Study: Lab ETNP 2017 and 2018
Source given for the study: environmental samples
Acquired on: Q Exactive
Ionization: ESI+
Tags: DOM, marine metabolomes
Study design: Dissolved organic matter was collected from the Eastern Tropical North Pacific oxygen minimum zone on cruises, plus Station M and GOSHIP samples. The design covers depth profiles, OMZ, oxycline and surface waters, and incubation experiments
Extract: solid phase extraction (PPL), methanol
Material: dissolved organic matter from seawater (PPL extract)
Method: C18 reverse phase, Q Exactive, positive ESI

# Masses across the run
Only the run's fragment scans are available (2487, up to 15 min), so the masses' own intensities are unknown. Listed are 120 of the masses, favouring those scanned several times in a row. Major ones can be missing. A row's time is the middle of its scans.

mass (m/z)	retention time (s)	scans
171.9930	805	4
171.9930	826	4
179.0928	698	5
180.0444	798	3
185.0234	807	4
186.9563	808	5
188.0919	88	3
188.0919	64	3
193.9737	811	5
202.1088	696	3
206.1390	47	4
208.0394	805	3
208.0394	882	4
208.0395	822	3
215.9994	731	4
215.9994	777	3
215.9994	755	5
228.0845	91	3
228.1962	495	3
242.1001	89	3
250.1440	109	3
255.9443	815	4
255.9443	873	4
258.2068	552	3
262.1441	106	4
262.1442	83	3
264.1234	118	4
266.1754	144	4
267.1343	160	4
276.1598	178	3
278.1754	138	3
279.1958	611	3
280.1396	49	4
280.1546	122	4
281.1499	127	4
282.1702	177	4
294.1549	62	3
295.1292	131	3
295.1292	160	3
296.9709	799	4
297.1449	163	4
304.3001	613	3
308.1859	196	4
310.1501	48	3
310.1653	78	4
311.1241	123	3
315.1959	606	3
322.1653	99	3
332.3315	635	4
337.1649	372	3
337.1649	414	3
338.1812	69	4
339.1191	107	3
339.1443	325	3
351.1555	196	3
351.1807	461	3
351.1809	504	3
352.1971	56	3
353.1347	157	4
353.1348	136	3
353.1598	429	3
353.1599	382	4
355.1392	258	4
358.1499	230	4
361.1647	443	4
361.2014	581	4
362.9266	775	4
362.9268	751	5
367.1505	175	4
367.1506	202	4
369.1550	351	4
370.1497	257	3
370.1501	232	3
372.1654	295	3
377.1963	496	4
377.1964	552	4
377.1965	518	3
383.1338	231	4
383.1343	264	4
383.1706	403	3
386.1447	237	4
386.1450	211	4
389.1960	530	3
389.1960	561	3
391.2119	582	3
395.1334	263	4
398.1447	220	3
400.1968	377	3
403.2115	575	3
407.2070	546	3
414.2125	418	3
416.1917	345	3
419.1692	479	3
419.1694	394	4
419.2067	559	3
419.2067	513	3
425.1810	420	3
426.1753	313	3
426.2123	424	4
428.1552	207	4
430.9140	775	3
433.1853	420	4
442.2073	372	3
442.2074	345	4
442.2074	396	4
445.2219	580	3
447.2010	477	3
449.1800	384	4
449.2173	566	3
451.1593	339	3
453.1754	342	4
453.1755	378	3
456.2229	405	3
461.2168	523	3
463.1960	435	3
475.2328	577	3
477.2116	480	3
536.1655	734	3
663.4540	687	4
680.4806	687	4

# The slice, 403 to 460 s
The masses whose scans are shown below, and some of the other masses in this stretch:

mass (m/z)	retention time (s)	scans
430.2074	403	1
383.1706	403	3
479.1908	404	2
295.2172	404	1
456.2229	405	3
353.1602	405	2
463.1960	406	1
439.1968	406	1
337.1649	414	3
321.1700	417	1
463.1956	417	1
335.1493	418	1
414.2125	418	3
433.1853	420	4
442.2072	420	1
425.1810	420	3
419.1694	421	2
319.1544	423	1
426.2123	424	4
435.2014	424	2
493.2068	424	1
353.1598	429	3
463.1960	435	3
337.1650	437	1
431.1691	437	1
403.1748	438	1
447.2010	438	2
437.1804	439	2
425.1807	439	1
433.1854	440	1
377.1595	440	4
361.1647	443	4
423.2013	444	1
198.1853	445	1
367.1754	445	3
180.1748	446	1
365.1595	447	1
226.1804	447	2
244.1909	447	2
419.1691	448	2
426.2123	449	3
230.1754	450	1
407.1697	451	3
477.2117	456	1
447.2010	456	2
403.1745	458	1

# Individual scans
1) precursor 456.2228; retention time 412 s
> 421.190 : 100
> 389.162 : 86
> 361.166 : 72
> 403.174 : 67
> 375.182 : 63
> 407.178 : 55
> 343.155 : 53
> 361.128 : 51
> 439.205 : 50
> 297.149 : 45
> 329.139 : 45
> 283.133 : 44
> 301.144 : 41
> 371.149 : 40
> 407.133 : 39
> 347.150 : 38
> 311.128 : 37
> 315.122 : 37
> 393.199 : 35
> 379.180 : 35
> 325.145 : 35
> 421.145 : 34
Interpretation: The ion is C22H34NO9+.

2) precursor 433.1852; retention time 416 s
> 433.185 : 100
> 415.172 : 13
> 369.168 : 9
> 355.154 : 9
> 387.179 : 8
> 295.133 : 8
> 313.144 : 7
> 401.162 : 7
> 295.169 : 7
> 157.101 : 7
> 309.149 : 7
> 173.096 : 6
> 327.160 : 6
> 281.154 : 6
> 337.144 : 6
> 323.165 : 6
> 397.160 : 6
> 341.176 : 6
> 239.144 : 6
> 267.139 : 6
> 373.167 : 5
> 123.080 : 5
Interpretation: Tentative composition C23H29O8+.
Possible structures for C23H28O8 [M+H]+ (probability):
- 24% Salvinorin A, COC(=O)C1CC(OC(C)=O)C(=O)C2C1(C)CCC1C(=O)OC(c3ccoc3)CC12C
- 76% none of these
Annotated peaks:
- 123.080: C8H11O+
- 157.101: C12H13+
- 173.096: C12H13O+
- 267.139: C18H19O2+
- 281.154: C19H21O2+
- 295.133: C19H19O3+
- 295.169: C20H23O2+
- 309.149: C20H21O3+
- 313.144: C19H21O4+
- 323.165: C21H23O3+
- 327.160: C20H23O4+
- 337.144: C21H21O4+
- 341.176: C21H25O4+ (C2H4O4 lost)
- 355.154: C21H23O5+ (C2H6O3 lost)
- 433.185: precursor

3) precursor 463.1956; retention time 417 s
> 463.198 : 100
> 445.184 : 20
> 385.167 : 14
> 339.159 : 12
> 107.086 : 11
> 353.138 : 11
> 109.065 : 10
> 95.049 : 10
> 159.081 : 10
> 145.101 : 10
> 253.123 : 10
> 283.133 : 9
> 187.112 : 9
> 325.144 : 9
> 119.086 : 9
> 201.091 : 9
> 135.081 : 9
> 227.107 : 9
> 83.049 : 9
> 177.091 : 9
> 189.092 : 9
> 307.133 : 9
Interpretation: Tentative composition C24H31O9+.
Annotated peaks:
- 83.049: C5H7O+
- 95.049: C6H7O+
- 107.086: C8H11+
- 109.065: C7H9O+
- 119.086: C9H11+
- 135.081: C9H11O+
- 145.101: C11H13+
- 159.081: C11H11O+
- 177.091: C11H13O2+
- 187.112: C13H15O+
- 189.092: C12H13O2+
- 201.091: C13H13O2+
- 227.107: C15H15O2+
- 253.123: C17H17O2+
- 283.133: C18H19O3+
- 325.144: C20H21O4+
- 339.159: C21H23O4+
- 353.138: C21H21O5+
- 463.198: precursor

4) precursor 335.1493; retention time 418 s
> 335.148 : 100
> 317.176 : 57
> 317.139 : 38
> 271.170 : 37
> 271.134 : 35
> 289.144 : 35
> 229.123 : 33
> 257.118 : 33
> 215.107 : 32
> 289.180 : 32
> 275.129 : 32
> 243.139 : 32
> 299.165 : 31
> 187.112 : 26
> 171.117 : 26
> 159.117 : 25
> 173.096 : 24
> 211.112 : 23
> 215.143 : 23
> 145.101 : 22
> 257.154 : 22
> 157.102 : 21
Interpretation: Ion C18H23O6+, likely [M+H]+ of C18H22O6; structure open.
Annotated peaks:
- 145.101: C11H13+
- 157.102: C12H13+
- 159.117: C12H15+
- 171.117: C13H15+
- 173.096: C12H13O+
- 187.112: C13H15O+
- 211.112: C15H15O+
- 215.107: C14H15O2+
- 215.143: C15H19O+
- 229.123: C15H17O2+
- 243.139: C16H19O2+ (C2H4O4 lost)
- 257.118: C16H17O3+ (C2H6O3 lost)
- 257.154: C17H21O2+ (CH2O4 lost)
- 271.134: C17H19O3+ (CH2O2 + H2O lost)
- 275.129: C16H19O4+ (C2H4O2 lost)
- 289.144: C17H21O4+ (CH2O2 lost)
- 317.139: C18H21O5+ (H2O lost)
- 335.148: precursor

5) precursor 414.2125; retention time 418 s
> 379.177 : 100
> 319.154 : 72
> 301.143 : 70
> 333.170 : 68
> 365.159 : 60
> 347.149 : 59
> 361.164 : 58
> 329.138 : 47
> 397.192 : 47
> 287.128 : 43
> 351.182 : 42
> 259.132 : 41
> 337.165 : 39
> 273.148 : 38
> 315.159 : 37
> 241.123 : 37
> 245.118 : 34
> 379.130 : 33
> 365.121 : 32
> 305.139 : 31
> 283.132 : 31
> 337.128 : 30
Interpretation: Ion C20H32NO8+, likely [M+NH4]+ of C20H28O8; structure open.
Annotated peaks:
- 273.148: C17H21O3+
- 283.132: C18H19O3+
- 287.128: C17H19O4+
- 301.143: C18H21O4+
- 305.139: C17H21O5+
- 315.159: C19H23O4+
- 319.154: C18H23O5+
- 329.138: C19H21O5+
- 333.170: C19H25O5+
- 337.128: C17H21O7+
- 337.165: C18H25O6+ (C2H7NO2 lost)
- 347.149: C19H23O6+
- 351.182: C19H27O6+ (CH5NO2 lost)
- 361.164: C20H25O6+ (2 H2O + NH3 lost)
- 365.159: C19H25O7+

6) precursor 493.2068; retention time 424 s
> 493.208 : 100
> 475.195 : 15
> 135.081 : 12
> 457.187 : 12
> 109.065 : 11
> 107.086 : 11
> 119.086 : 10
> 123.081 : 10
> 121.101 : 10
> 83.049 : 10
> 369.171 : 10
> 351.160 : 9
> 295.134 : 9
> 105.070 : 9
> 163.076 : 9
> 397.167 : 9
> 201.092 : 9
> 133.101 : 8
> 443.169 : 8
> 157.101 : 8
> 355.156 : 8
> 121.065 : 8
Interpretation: Ion C25H33O10+, likely [M+H]+ of C25H32O10; structure open.
Annotated peaks:
- 83.049: C5H7O+
- 105.070: C8H9+
- 107.086: C8H11+
- 109.065: C7H9O+
- 119.086: C9H11+
- 121.065: C8H9O+
- 121.101: C9H13+
- 123.081: C8H11O+
- 133.101: C10H13+
- 135.081: C9H11O+
- 157.101: C12H13+
- 163.076: C10H11O2+
- 201.092: C13H13O2+
- 295.134: C19H19O3+
- 351.160: C22H23O4+
- 369.171: C22H25O5+
- 443.169: C24H27O8+
- 457.187: C25H29O8+ (2 H2O lost)
- 493.208: precursor

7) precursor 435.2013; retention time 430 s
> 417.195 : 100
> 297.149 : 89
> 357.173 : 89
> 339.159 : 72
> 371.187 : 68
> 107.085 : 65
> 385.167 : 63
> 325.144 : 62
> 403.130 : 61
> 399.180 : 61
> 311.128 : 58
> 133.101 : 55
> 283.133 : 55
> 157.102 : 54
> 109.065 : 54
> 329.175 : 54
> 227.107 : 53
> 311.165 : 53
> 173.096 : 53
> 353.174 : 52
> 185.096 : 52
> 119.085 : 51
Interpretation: Ion C23H31O8+, likely [M+H]+ of C23H30O8; structure open. Likely class: Prenol lipids.
Annotated peaks:
- 107.085: C8H11+
- 109.065: C7H9O+
- 119.085: C9H11+
- 133.101: C10H13+
- 157.102: C12H13+
- 173.096: C12H13O+
- 185.096: C13H13O+
- 227.107: C15H15O2+
- 283.133: C18H19O3+
- 297.149: C19H21O3+
- 311.165: C20H23O3+
- 325.144: C20H21O4+
- 329.175: C20H25O4+
- 339.159: C21H23O4+
- 353.174: C22H25O4+
- 371.187: C22H27O5+ (CH2O2 + H2O lost)
- 399.180: C23H27O6+ (2 H2O lost)

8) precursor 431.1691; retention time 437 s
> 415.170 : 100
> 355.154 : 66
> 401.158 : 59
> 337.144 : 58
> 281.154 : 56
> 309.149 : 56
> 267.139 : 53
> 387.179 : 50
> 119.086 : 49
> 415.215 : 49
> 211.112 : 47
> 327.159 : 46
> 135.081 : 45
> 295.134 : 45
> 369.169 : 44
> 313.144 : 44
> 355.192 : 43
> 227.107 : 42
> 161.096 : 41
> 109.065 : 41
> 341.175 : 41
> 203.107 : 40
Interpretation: Tentative composition C21H28NaO8+. This ion alone may not settle the call.
Annotated peaks:
- 109.065: C7H9O+
- 119.086: C9H11+
- 135.081: C9H11O+
- 161.096: C11H13O+
- 203.107: C13H15O2+
- 211.112: C15H15O+
- 227.107: C15H15O2+
- 267.139: C18H19O2+
- 281.154: C19H21O2+
- 295.134: C19H19O3+
- 309.149: C20H21O3+
- 313.144: C19H21O4+
- 327.159: C20H23O4+
- 337.144: C21H21O4+
- 355.154: C21H23O5+
- 387.179: C20H28NaO6+ (CO2 lost)
- 401.158: C20H26NaO7+ (CH2O lost)

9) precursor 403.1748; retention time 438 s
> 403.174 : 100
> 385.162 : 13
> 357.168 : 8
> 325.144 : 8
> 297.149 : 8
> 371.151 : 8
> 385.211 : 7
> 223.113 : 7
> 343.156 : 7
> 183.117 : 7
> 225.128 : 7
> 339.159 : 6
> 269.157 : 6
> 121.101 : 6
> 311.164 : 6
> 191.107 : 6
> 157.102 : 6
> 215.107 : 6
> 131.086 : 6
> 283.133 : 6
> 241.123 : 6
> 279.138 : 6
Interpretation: Tentative composition C22H27O7+.
Annotated peaks:
- 121.101: C9H13+
- 131.086: C10H11+
- 157.102: C12H13+
- 183.117: C14H15+
- 191.107: C12H15O2+
- 215.107: C14H15O2+
- 225.128: C16H17O+
- 241.123: C16H17O2+
- 279.138: C19H19O2+
- 283.133: C18H19O3+
- 297.149: C19H21O3+
- 311.164: C20H23O3+ (C2H4O4 lost)
- 325.144: C20H21O4+ (C2H6O3 lost)
- 339.159: C21H23O4+ (CH2O2 + H2O lost)
- 371.151: C21H23O6+ (CH4O lost)
- 403.174: precursor

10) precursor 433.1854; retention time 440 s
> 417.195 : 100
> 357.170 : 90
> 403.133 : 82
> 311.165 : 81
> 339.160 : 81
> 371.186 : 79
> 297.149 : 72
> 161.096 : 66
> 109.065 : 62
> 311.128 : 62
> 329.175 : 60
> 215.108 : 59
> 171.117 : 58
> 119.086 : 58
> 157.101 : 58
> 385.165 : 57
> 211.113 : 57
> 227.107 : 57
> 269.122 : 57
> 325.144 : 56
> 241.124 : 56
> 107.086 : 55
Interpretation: Tentative composition C23H29O8+. A better scan would help confirm this.
Annotated peaks:
- 107.086: C8H11+
- 109.065: C7H9O+
- 119.086: C9H11+
- 157.101: C12H13+
- 161.096: C11H13O+
- 171.117: C13H15+
- 215.108: C14H15O2+
- 227.107: C15H15O2+
- 297.149: C19H21O3+
- 311.128: C19H19O4+
- 311.165: C20H23O3+
- 325.144: C20H21O4+
- 329.175: C20H25O4+
- 339.160: C21H23O4+ (C2H6O4 lost)
- 357.170: C21H25O5+ (C2H4O3 lost)
- 371.186: C22H27O5+ (CH2O3 lost)
- 385.165: C22H25O6+ (CH4O2 lost)

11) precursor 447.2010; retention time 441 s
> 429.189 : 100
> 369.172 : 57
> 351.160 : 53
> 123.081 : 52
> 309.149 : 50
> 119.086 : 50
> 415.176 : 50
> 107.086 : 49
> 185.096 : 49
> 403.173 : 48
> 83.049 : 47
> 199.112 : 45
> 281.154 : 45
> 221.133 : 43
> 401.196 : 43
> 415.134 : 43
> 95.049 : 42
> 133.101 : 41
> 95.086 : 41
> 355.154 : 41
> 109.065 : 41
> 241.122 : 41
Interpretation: The ion is C24H31O8+.
Annotated peaks:
- 83.049: C5H7O+
- 95.049: C6H7O+
- 95.086: C7H11+
- 107.086: C8H11+
- 109.065: C7H9O+
- 119.086: C9H11+
- 123.081: C8H11O+
- 133.101: C10H13+
- 185.096: C13H13O+
- 199.112: C14H15O+
- 221.133: C17H17+
- 241.122: C16H17O2+
- 281.154: C19H21O2+
- 309.149: C20H21O3+
- 351.160: C22H23O4+
- 355.154: C21H23O5+ (C3H8O3 lost)
- 401.196: C23H29O6+ (CH2O2 lost)
- 415.176: C23H27O7+ (CH4O lost)

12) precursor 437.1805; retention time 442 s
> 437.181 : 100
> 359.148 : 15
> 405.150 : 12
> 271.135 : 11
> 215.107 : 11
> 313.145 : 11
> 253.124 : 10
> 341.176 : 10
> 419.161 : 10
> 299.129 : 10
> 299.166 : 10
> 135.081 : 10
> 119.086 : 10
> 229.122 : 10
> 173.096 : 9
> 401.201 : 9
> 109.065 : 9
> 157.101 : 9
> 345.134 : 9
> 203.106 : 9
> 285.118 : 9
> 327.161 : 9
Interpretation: Ion C22H29O9+, likely [M+H]+ of C22H28O9; structure open.
Annotated peaks:
- 109.065: C7H9O+
- 119.086: C9H11+
- 135.081: C9H11O+
- 157.101: C12H13+
- 173.096: C12H13O+
- 203.106: C13H15O2+
- 215.107: C14H15O2+
- 229.122: C15H17O2+
- 285.118: C10H21O9+
- 299.129: C18H19O4+
- 341.176: C21H25O4+ (CH4O5 lost)
- 345.134: C19H21O6+ (C3H8O3 lost)
- 437.181: precursor

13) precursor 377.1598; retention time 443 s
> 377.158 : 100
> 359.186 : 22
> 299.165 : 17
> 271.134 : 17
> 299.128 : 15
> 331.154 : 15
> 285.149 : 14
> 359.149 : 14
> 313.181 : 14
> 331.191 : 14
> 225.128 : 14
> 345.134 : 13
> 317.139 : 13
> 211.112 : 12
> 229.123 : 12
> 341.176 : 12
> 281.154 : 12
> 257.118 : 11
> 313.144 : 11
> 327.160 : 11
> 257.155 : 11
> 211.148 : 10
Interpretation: The ion is C20H25O7+. May be an in-source fragment.
Annotated peaks:
- 211.112: C15H15O+
- 211.148: C16H19+
- 225.128: C16H17O+
- 229.123: C15H17O2+
- 257.118: C16H17O3+
- 257.155: C17H21O2+
- 271.134: C17H19O3+
- 281.154: C19H21O2+ (CH4O5 lost)
- 285.149: C18H21O3+ (C2H4O4 lost)
- 299.128: C18H19O4+ (C2H6O3 lost)
- 299.165: C19H23O3+ (CH2O4 lost)
- 313.144: C19H21O4+ (CH2O2 + H2O lost)
- 317.139: C18H21O5+ (C2H4O2 lost)
- 331.154: C19H23O5+ (CH2O2 lost)
- 345.134: C19H21O6+ (CH4O lost)
- 359.149: C20H23O6+ (H2O lost)
- 377.158: precursor

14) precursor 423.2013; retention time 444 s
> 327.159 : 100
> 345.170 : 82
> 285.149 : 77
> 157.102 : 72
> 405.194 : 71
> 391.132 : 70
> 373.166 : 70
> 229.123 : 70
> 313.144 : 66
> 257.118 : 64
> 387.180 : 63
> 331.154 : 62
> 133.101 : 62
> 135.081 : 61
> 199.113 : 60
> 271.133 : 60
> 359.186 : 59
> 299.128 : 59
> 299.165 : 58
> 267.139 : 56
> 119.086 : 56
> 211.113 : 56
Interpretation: Ion C22H31O8+, likely [M+H]+ of C22H30O8; structure open.
Annotated peaks:
- 119.086: C9H11+
- 133.101: C10H13+
- 135.081: C9H11O+
- 157.102: C12H13+
- 199.113: C14H15O+
- 229.123: C15H17O2+
- 257.118: C16H17O3+
- 271.133: C17H19O3+
- 285.149: C18H21O3+
- 299.165: C19H23O3+
- 313.144: C19H21O4+
- 327.159: C20H23O4+
- 331.154: C19H23O5+ (C3H8O3 lost)
- 345.170: C20H25O5+ (C2H6O3 lost)
- 359.186: C21H27O5+ (CH2O2 + H2O lost)
- 373.166: C21H25O6+
- 387.180: C22H27O6+ (2 H2O lost)

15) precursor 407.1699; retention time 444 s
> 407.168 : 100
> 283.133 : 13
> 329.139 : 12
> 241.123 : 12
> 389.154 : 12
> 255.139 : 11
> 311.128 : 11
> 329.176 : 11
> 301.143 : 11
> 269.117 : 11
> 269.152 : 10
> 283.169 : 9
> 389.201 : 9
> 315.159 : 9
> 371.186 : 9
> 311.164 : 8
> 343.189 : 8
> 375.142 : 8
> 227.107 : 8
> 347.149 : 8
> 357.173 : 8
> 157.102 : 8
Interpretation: Ion C21H27O8+, likely [M+H]+ of C21H26O8; structure open.
Annotated peaks:
- 157.102: C12H13+
- 227.107: C15H15O2+
- 241.123: C16H17O2+
- 255.139: C17H19O2+
- 269.117: C17H17O3+
- 283.133: C18H19O3+
- 283.169: C19H23O2+
- 301.143: C18H21O4+
- 311.128: C19H19O4+
- 311.164: C20H23O3+ (CH4O5 lost)
- 315.159: C19H23O4+ (C2H4O4 lost)
- 329.139: C19H21O5+ (C2H6O3 lost)
- 329.176: C20H25O4+ (CH2O4 lost)
- 347.149: C19H23O6+ (C2H4O2 lost)
- 407.168: precursor

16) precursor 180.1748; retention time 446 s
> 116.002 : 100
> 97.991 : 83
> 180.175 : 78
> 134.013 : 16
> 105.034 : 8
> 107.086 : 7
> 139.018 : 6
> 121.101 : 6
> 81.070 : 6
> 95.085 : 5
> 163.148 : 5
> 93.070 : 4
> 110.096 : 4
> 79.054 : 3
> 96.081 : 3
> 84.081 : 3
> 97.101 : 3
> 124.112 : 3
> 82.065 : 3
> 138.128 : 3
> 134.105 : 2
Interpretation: The ion is C12H22N+. A better scan would help confirm this. Some main peaks are unassigned, so the spectrum may be mixed.

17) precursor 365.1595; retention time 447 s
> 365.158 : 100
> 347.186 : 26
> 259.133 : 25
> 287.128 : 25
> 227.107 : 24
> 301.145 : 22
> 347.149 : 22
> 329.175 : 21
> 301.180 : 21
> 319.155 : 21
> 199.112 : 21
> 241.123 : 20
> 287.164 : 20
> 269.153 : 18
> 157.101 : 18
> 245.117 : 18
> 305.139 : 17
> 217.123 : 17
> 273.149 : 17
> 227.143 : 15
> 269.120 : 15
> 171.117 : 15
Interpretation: Ion C19H25O7+, likely [M+H]+ of C19H24O7; structure open.
Annotated peaks:
- 157.101: C12H13+
- 171.117: C13H15+
- 199.112: C14H15O+
- 217.123: C14H17O2+
- 227.107: C15H15O2+
- 227.143: C16H19O+
- 241.123: C16H17O2+
- 245.117: C15H17O3+
- 259.133: C16H19O3+
- 269.153: C18H21O2+ (CH4O5 lost)
- 273.149: C17H21O3+ (C2H4O4 lost)
- 287.128: C17H19O4+ (C2H6O3 lost)
- 287.164: C18H23O3+ (CH2O4 lost)
- 305.139: C17H21O5+ (C2H4O2 lost)
- 319.155: C18H23O5+ (CH2O2 lost)
- 347.149: C19H23O6+ (H2O lost)
- 365.158: precursor

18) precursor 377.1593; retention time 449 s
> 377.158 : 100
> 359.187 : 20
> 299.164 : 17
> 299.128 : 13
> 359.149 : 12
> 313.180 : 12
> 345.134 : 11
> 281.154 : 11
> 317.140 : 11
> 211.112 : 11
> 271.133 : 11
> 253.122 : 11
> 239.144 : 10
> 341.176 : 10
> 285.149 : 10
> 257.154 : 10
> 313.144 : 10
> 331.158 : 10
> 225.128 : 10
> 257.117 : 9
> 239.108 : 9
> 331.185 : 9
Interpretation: The ion is C20H25O7+. May be an in-source fragment.
Annotated peaks:
- 211.112: C15H15O+
- 225.128: C16H17O+
- 239.144: C17H19O+
- 253.122: C17H17O2+
- 257.117: C16H17O3+
- 257.154: C17H21O2+
- 271.133: C17H19O3+
- 281.154: C19H21O2+ (CH4O5 lost)
- 285.149: C18H21O3+ (C2H4O4 lost)
- 299.128: C18H19O4+ (C2H6O3 lost)
- 299.164: C19H23O3+ (CH2O4 lost)
- 313.144: C19H21O4+ (CH2O2 + H2O lost)
- 345.134: C19H21O6+ (CH4O lost)
- 359.149: C20H23O6+ (H2O lost)
- 377.158: precursor

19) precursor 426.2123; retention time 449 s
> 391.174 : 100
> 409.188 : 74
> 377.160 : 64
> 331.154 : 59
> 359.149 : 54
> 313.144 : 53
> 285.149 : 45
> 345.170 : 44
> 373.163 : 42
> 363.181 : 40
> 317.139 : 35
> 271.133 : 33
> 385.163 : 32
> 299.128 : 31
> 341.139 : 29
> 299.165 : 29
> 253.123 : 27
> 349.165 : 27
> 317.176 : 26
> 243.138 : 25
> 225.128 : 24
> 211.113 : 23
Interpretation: Ion C21H32NO8+, likely [M+NH4]+ of C21H28O8; structure open.
Annotated peaks:
- 211.113: C15H15O+
- 225.128: C16H17O+
- 243.138: C16H19O2+
- 285.149: C18H21O3+
- 299.128: C18H19O4+
- 299.165: C19H23O3+
- 313.144: C19H21O4+
- 317.139: C18H21O5+
- 317.176: C19H25O4+
- 331.154: C19H23O5+
- 341.139: C20H21O5+
- 345.170: C20H25O5+
- 349.165: C19H25O6+ (C2H7NO2 lost)
- 359.149: C20H23O6+
- 363.181: C20H27O6+ (CH5NO2 lost)
- 377.160: C20H25O7+
- 409.188: C21H29O8+ (NH3 lost)

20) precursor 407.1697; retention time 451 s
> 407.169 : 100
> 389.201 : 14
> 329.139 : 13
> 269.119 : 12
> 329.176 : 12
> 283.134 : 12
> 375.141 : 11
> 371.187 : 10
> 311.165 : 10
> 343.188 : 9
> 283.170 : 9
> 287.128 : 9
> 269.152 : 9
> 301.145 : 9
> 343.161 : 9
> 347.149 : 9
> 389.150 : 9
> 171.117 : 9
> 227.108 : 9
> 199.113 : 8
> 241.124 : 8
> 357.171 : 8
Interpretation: Ion C21H27O8+, likely [M+H]+ of C21H26O8; structure open.
Annotated peaks:
- 171.117: C13H15+
- 199.113: C14H15O+
- 283.134: C18H19O3+
- 283.170: C19H23O2+
- 287.128: C17H19O4+
- 301.145: C18H21O4+
- 311.165: C20H23O3+ (CH4O5 lost)
- 329.139: C19H21O5+ (C2H6O3 lost)
- 329.176: C20H25O4+ (CH2O4 lost)
- 347.149: C19H23O6+ (C2H4O2 lost)
- 407.169: precursor

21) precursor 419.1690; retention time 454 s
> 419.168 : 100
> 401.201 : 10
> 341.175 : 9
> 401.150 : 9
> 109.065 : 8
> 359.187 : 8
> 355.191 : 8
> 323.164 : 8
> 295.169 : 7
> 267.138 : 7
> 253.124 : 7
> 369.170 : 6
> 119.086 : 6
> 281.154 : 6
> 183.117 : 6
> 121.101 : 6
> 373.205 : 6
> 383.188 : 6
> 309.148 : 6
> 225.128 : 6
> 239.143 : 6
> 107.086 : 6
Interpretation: Tentative composition C22H27O8+. A better scan would help confirm this.
Annotated peaks:
- 107.086: C8H11+
- 109.065: C7H9O+
- 119.086: C9H11+
- 121.101: C9H13+
- 183.117: C14H15+
- 225.128: C16H17O+
- 239.143: C17H19O+
- 253.124: C17H17O2+
- 267.138: C18H19O2+
- 281.154: C19H21O2+
- 295.169: C20H23O2+
- 309.148: C20H21O3+
- 323.164: C21H23O3+ (CH4O5 lost)
- 341.175: C21H25O4+ (CH2O4 lost)
- 419.168: precursor

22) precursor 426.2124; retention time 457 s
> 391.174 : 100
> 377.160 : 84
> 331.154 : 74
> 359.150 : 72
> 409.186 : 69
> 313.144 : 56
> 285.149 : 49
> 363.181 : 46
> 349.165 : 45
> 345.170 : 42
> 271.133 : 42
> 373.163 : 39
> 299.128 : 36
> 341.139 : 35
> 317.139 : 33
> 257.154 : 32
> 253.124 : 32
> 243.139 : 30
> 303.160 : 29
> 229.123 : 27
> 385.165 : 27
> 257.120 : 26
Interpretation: Ion C21H32NO8+, likely [M+NH4]+ of C21H28O8; structure open.
Annotated peaks:
- 229.123: C15H17O2+
- 243.139: C16H19O2+
- 257.154: C17H21O2+
- 285.149: C18H21O3+
- 299.128: C18H19O4+
- 303.160: C18H23O4+
- 313.144: C19H21O4+
- 317.139: C18H21O5+
- 331.154: C19H23O5+
- 341.139: C20H21O5+
- 345.170: C20H25O5+
- 349.165: C19H25O6+ (C2H7NO2 lost)
- 359.150: C20H23O6+
- 363.181: C20H27O6+ (CH5NO2 lost)
- 377.160: C20H25O7+
- 409.186: C21H29O8+ (NH3 lost)

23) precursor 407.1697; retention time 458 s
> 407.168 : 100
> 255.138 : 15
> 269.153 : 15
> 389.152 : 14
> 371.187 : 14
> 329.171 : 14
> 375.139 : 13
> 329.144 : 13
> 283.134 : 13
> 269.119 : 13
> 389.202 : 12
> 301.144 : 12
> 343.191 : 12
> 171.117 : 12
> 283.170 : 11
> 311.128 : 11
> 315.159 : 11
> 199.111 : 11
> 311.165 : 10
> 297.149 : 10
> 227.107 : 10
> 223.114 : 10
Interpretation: Tentative composition C21H27O8+.
Possible structures for C21H26O8 [M+H]+ (probability):
- 13% Ailantinol A, COC(=O)C(C)C1CC(=O)OC2CC3C(C)=CC(=O)C(O)C3(C)C3C(=O)OCC213
- 87% none of these
Annotated peaks:
- 171.117: C13H15+
- 199.111: C14H15O+
- 227.107: C15H15O2+
- 255.138: C17H19O2+
- 283.134: C18H19O3+
- 283.170: C19H23O2+
- 297.149: C19H21O3+
- 301.144: C18H21O4+
- 311.128: C19H19O4+
- 311.165: C20H23O3+ (CH4O5 lost)
- 315.159: C19H23O4+ (C2H4O4 lost)
- 407.168: precursor

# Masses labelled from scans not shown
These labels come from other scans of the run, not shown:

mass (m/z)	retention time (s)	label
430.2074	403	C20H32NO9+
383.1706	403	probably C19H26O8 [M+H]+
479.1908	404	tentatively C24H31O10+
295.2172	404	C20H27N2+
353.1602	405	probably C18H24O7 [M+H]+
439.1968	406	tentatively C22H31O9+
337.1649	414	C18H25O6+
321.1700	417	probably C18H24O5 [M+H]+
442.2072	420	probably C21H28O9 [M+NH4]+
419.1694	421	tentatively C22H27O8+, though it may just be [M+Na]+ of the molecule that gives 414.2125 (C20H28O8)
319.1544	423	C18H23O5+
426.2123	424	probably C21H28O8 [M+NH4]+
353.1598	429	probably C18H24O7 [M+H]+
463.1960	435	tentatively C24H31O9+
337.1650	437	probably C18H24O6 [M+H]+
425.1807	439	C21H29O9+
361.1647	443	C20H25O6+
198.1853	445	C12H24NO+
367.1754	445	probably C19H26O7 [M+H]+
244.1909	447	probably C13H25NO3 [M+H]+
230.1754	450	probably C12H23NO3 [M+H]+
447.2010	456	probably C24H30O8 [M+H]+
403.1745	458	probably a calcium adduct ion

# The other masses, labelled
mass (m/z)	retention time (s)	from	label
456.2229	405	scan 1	probably C22H34NO9+
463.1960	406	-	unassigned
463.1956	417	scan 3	tentatively C24H31O9+
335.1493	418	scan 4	probably C18H22O6 [M+H]+
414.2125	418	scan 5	probably C20H28O8 [M+NH4]+
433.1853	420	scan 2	tentatively C23H29O8+
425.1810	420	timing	probably [M+H]+ of the molecule that gives 442.2072 (C21H28O9)
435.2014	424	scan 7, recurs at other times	probably C23H30O8 [M+H]+ (perhaps background, or a peak's tail)
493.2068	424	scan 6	probably C25H32O10 [M+H]+
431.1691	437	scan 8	tentatively C21H28NaO8+
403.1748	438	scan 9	tentatively C22H27O7+
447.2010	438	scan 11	C24H31O8+
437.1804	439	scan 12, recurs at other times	probably C22H28O9 [M+H]+ (perhaps background, or a peak's tail)
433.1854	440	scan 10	tentatively C23H29O8+
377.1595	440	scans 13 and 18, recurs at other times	C20H25O7+ (perhaps background, or a peak's tail)
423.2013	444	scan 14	probably C22H30O8 [M+H]+
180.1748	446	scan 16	probably C12H22N+ (the spectrum may be mixed)
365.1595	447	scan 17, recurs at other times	probably C19H24O7 [M+H]+ (perhaps background, or a peak's tail)
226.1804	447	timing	probably [M+H-H2O]+ of the molecule that gives 244.1909 (C13H25NO3)
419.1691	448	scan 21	tentatively C22H27O8+
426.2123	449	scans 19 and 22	probably C21H28O8 [M+NH4]+
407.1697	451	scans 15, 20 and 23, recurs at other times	probably C21H26O8 [M+H]+ (perhaps background, or a peak's tail)
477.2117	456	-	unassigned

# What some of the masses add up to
- At 420 s, 2 masses probably come from one molecule, C21H28O9: 442.2072 [M+NH4]+ and 425.1810 [M+H]+.
- At 447 s, 2 masses probably come from one molecule, C13H25NO3: 244.1909 [M+H]+ and 226.1804 [M+H-H2O]+.